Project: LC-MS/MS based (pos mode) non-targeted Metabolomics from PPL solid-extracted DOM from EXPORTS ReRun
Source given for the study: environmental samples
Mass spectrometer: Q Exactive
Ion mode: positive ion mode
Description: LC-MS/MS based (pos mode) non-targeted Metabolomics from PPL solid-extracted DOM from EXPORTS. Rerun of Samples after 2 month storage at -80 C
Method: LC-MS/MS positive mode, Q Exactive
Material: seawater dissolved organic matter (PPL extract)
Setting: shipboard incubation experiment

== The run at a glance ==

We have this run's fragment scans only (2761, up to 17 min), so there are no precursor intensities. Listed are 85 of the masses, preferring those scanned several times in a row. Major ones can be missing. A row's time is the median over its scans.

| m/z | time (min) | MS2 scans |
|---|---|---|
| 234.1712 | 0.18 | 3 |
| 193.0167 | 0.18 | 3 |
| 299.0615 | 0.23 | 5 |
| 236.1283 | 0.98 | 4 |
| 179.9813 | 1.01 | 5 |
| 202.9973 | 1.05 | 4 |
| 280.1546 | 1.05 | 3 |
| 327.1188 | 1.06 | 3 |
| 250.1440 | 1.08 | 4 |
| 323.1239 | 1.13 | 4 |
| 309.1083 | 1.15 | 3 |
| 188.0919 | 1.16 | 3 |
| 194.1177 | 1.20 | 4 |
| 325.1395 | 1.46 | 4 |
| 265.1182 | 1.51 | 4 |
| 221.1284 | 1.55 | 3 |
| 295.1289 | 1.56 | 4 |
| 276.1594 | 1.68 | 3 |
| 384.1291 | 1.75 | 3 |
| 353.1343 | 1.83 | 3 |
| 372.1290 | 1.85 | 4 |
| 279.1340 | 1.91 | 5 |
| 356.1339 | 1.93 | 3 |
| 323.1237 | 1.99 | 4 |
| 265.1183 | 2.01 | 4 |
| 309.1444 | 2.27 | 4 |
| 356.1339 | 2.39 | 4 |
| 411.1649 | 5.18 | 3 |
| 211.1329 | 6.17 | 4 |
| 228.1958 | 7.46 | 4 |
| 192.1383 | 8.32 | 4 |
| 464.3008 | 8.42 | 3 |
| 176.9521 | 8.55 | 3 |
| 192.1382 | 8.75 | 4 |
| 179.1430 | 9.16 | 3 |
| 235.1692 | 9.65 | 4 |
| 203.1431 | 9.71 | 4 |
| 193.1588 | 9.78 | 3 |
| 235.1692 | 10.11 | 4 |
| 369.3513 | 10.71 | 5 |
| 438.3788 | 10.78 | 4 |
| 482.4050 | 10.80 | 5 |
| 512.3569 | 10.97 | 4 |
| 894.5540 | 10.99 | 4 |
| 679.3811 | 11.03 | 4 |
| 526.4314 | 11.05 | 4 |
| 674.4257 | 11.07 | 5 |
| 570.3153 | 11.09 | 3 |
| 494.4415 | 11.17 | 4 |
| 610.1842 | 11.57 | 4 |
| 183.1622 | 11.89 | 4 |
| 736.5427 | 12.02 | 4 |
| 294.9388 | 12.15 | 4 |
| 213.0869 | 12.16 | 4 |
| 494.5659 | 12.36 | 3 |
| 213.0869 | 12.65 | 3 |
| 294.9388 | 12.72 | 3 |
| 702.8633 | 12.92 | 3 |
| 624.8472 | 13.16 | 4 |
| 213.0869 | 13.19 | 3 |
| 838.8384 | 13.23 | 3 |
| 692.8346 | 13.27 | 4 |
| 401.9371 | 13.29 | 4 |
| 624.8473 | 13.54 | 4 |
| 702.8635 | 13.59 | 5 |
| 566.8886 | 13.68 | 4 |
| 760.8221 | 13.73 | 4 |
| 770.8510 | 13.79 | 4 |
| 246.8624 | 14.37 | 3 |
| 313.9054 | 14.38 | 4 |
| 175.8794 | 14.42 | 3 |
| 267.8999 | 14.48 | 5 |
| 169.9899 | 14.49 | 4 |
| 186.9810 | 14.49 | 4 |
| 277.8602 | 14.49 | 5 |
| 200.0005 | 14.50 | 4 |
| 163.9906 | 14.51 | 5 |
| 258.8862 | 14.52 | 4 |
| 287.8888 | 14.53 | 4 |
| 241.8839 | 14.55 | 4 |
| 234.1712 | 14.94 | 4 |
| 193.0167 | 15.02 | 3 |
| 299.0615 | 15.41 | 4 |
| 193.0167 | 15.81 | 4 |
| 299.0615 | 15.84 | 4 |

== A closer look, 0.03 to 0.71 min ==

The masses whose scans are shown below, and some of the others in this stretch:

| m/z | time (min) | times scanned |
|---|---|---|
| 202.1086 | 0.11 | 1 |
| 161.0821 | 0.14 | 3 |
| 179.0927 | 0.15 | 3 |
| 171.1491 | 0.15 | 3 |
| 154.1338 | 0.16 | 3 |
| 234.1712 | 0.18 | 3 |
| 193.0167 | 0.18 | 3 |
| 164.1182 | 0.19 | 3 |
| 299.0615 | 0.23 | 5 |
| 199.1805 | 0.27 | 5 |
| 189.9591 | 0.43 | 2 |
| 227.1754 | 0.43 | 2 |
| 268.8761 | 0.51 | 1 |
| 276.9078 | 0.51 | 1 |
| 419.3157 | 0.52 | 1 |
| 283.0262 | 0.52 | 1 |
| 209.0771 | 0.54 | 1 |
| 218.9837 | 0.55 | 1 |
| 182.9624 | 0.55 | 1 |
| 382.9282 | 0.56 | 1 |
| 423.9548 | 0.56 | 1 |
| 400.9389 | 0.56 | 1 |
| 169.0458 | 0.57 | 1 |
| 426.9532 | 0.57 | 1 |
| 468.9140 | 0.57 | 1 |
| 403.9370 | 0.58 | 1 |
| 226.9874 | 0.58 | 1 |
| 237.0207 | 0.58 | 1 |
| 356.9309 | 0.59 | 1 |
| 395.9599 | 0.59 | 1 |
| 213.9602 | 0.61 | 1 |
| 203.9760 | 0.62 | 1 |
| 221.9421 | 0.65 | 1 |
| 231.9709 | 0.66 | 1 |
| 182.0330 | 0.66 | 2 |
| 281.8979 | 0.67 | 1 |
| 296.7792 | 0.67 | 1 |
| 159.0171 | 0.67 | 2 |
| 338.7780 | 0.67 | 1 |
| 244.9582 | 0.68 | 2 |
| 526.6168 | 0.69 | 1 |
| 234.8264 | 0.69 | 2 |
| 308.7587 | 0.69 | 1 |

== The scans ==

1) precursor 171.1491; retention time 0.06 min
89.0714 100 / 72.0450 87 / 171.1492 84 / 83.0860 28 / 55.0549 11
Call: C9H19N2O+; most likely C9H18N2O as [M+H]+. No structure assigned. Confidence 0.91.
Assigned peaks: 55.0549: C4H7+ (C5H12N2O lost); 72.0450: C3H6NO+ (C6H13N lost); 83.0860: C6H11+ (C3H8N2O lost); 89.0714: C3H9N2O+ (C6H10 lost); 171.1492: C9H19N2O+ (precursor)
Candidates for C9H18N2O [M+H]+, with the chance of each: 3-Cyclohexyl-1,1-dimethylurea, CN(C)C(=O)NC1CCCCC1 0.14; other 0.86

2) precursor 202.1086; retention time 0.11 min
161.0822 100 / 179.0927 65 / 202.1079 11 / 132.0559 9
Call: The ion is C10H12N5+. Confidence 0.99.
Assigned peaks: 132.0559: C7H6N3+ (C3H6N2 lost); 161.0822: C8H9N4+ (C2H3N lost); 202.1079: C10H12N5+ (precursor)

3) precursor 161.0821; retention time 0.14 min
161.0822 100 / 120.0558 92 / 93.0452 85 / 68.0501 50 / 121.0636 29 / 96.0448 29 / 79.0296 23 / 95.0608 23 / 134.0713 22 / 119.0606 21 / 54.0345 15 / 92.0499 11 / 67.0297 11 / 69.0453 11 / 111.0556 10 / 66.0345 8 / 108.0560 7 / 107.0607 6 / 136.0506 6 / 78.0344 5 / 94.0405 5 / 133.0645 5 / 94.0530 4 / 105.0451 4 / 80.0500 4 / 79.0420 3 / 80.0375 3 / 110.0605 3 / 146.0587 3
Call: The ion is C8H9N4+. Confidence 1.00.
Assigned peaks: 54.0345: C3H4N+ (C5H5N3 lost); 66.0345: C4H4N+ (C4H5N3 lost); 67.0297: C3H3N2+ (C5H6N2 lost); 68.0501: C4H6N+ (C4H3N3 lost); 69.0453: C3H5N2+ (C5H4N2 lost); 78.0344: C5H4N+ (C3H5N3 lost); 79.0296: C4H3N2+ (C4H6N2 lost); 80.0500: C5H6N+ (C3H3N3 lost); 92.0499: C6H6N+ (C2H3N3 lost); 93.0452: C5H5N2+ (C3H4N2 lost); 94.0405: C4H4N3+ (C4H5N lost); 95.0608: C5H7N2+ (C3H2N2 lost); 105.0451: C6H5N2+ (C2H4N2 lost); 107.0607: C6H7N2+ (C2H2N2 lost); 108.0560: C5H6N3+ (C3H3N lost); 119.0606: C7H7N2+ (CH2N2 lost); 120.0558: C6H6N3+ (C2H3N lost); 121.0636: C6H7N3+•; 134.0713: C7H8N3+ (HCN lost); 161.0822: C8H9N4+ (precursor)

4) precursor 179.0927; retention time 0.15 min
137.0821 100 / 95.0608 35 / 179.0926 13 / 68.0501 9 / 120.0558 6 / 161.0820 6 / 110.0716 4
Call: The ion is C8H11N4O+. Confidence 1.00.
Assigned peaks: 68.0501: C4H6N+ (C4H5N3O lost); 95.0608: C5H7N2+ (C3H4N2O lost); 120.0558: C6H6N3+ (C2H5NO lost); 137.0821: C6H9N4+ (C2H2O lost); 161.0820: C8H9N4+ (H2O lost); 179.0926: C8H11N4O+ (precursor)

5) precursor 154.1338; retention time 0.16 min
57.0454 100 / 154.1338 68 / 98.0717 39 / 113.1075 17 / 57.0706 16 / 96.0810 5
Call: C8H16N3+; most likely C8H15N3 as [M+H]+. No structure assigned. Confidence 0.91.
Assigned peaks: 57.0454: C2H5N2+ (C6H11N lost); 57.0706: C4H9+ (C4H7N3 lost); 96.0810: C6H10N+ (C2H6N2 lost); 98.0717: C4H8N3+ (C4H8 lost); 113.1075: C6H13N2+ (C2H3N lost); 154.1338: C8H16N3+ (precursor)

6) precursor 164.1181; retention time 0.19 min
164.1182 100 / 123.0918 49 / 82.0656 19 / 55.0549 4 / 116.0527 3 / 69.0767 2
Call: The ion is C9H14N3+. Confidence 1.00.
Assigned peaks: 55.0549: C4H7+ (C5H7N3 lost); 82.0656: C5H8N+ (C4H6N2 lost); 123.0918: C7H11N2+ (C2H3N lost); 164.1182: C9H14N3+ (precursor)

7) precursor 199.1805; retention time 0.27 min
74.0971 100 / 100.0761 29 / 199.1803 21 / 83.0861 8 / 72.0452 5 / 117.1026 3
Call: C11H23N2O+; most likely C11H22N2O as [M+H]+. No structure assigned. Confidence 0.96.
Assigned peaks: 72.0452: C3H6NO+ (C8H17N lost); 74.0971: C4H12N+ (C7H11NO lost); 83.0861: C6H11+ (C5H12N2O lost); 100.0761: C5H10NO+ (C6H13N lost); 199.1803: C11H23N2O+ (precursor)
Candidates for C11H22N2O [M+H]+, with the chance of each: 3-cyclohexyl-1,1-diethylurea, CCN(CC)C(=O)NC1CCCCC1 0.20; other 0.80

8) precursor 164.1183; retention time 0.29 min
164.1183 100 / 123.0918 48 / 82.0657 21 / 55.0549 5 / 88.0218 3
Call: The ion is C9H14N3+. Confidence 1.00.
Assigned peaks: 55.0549: C4H7+ (C5H7N3 lost); 82.0657: C5H8N+ (C4H6N2 lost); 123.0918: C7H11N2+ (C2H3N lost); 164.1183: C9H14N3+ (precursor)

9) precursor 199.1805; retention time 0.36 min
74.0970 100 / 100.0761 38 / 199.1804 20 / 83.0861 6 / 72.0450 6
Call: C11H23N2O+; most likely C11H22N2O as [M+H]+. No structure assigned. Confidence 0.96. Likely class: Organic carbonic acids and derivatives.
Assigned peaks: 72.0450: C3H6NO+ (C8H17N lost); 74.0970: C4H12N+ (C7H11NO lost); 83.0861: C6H11+ (C5H12N2O lost); 100.0761: C5H10NO+ (C6H13N lost); 199.1804: C11H23N2O+ (precursor)
Candidates for C11H22N2O [M+H]+, with the chance of each: 3-cyclohexyl-1,1-diethylurea, CCN(CC)C(=O)NC1CCCCC1 0.20; other 0.80

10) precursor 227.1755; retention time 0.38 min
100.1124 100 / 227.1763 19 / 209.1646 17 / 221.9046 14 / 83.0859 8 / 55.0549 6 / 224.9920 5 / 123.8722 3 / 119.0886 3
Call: The ion is C12H23N2O2+. Confidence 0.99.
Assigned peaks: 55.0549: C4H7+ (C8H16N2O2 lost); 83.0859: C6H11+ (C6H12N2O2 lost); 100.1124: C6H14N+ (C6H9NO2 lost); 209.1646: C12H21N2O+ (H2O lost); 227.1763: C12H23N2O2+ (precursor)
Candidates for C12H22N2O2 [M+H]+, with the chance of each: 1,8-diazacyclotetradecane-2,7-dione, O=C1CCCCC(=O)NCCCCCCN1 0.40; other 0.60

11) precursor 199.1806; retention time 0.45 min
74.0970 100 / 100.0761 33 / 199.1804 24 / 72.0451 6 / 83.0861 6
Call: C11H23N2O+; most likely C11H22N2O as [M+H]+. No structure assigned. Confidence 0.96.
Assigned peaks: 72.0451: C3H6NO+ (C8H17N lost); 74.0970: C4H12N+ (C7H11NO lost); 83.0861: C6H11+ (C5H12N2O lost); 100.0761: C5H10NO+ (C6H13N lost); 199.1804: C11H23N2O+ (precursor)
Candidates for C11H22N2O [M+H]+, with the chance of each: 3-cyclohexyl-1,1-diethylurea, CCN(CC)C(=O)NC1CCCCC1 0.20; other 0.80

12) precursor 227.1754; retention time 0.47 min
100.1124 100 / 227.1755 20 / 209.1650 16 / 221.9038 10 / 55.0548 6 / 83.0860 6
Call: The ion is C12H23N2O2+. Confidence 0.99.
Assigned peaks: 55.0548: C4H7+ (C8H16N2O2 lost); 83.0860: C6H11+ (C6H12N2O2 lost); 100.1124: C6H14N+ (C6H9NO2 lost); 209.1650: C12H21N2O+ (H2O lost); 227.1755: C12H23N2O2+ (precursor)

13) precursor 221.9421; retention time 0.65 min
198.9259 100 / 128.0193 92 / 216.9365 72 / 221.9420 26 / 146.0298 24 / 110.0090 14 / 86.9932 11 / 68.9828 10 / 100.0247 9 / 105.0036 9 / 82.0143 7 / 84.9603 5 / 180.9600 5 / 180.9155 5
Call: Likely metal adduct ion. Confidence 0.58.

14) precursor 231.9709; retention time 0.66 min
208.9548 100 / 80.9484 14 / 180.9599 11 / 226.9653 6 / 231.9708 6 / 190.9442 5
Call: Likely inorganic or metal-containing ion. Confidence 0.80.

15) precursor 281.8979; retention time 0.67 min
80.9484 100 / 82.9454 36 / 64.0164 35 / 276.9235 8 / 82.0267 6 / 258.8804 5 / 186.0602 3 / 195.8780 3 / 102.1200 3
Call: Likely inorganic or metal-containing ion. Confidence 0.80.

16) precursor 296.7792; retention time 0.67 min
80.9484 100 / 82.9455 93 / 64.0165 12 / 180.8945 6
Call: Likely inorganic or metal-containing ion. Confidence 0.80.

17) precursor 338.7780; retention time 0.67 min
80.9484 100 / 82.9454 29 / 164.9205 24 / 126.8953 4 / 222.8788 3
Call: Likely inorganic or metal-containing ion. Confidence 0.80.

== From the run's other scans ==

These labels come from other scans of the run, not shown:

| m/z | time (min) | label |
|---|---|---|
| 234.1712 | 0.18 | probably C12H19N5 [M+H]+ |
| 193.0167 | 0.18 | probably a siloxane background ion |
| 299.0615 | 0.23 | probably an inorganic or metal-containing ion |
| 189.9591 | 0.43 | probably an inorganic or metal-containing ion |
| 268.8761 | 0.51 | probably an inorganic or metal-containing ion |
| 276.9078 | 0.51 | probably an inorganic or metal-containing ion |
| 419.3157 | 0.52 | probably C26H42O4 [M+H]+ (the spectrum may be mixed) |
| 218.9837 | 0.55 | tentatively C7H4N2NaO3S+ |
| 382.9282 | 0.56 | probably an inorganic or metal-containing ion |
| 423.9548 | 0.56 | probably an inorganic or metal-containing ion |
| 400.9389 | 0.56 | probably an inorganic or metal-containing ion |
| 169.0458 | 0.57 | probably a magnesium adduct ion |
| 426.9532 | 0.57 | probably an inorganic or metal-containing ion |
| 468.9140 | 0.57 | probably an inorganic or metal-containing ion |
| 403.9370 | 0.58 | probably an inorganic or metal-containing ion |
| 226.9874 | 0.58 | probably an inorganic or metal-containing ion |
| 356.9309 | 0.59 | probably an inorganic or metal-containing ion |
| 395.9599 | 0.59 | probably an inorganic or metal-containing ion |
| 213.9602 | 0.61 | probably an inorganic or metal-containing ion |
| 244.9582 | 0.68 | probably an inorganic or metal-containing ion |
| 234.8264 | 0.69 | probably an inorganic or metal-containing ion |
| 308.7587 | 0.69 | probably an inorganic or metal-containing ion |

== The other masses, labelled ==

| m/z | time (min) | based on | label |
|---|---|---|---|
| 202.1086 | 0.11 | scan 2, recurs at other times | C10H12N5+ (perhaps background, or a peak's tail) |
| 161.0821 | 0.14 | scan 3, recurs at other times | C8H9N4+ (perhaps background, or a peak's tail) |
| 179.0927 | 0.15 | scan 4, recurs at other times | C8H11N4O+ (perhaps background, or a peak's tail) |
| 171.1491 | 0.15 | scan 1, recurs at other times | probably C9H18N2O [M+H]+ (perhaps background, or a peak's tail) |
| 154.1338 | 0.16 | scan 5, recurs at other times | probably C8H15N3 [M+H]+ (perhaps background, or a peak's tail) |
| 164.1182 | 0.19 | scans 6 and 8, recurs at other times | C9H14N3+ (perhaps background, or a peak's tail) |
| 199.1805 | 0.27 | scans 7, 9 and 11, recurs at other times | probably C11H22N2O [M+H]+ (perhaps background, or a peak's tail) |
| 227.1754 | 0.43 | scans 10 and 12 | C12H23N2O2+ |
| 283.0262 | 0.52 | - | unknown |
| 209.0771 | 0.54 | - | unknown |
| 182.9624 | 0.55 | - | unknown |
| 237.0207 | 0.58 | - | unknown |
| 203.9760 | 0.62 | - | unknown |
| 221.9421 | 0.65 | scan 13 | probably a metal adduct ion |
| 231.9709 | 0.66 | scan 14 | probably an inorganic or metal-containing ion |
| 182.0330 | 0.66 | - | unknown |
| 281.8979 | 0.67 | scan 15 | probably an inorganic or metal-containing ion |
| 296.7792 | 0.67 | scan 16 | probably an inorganic or metal-containing ion |
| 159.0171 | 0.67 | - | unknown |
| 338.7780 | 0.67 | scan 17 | probably an inorganic or metal-containing ion |
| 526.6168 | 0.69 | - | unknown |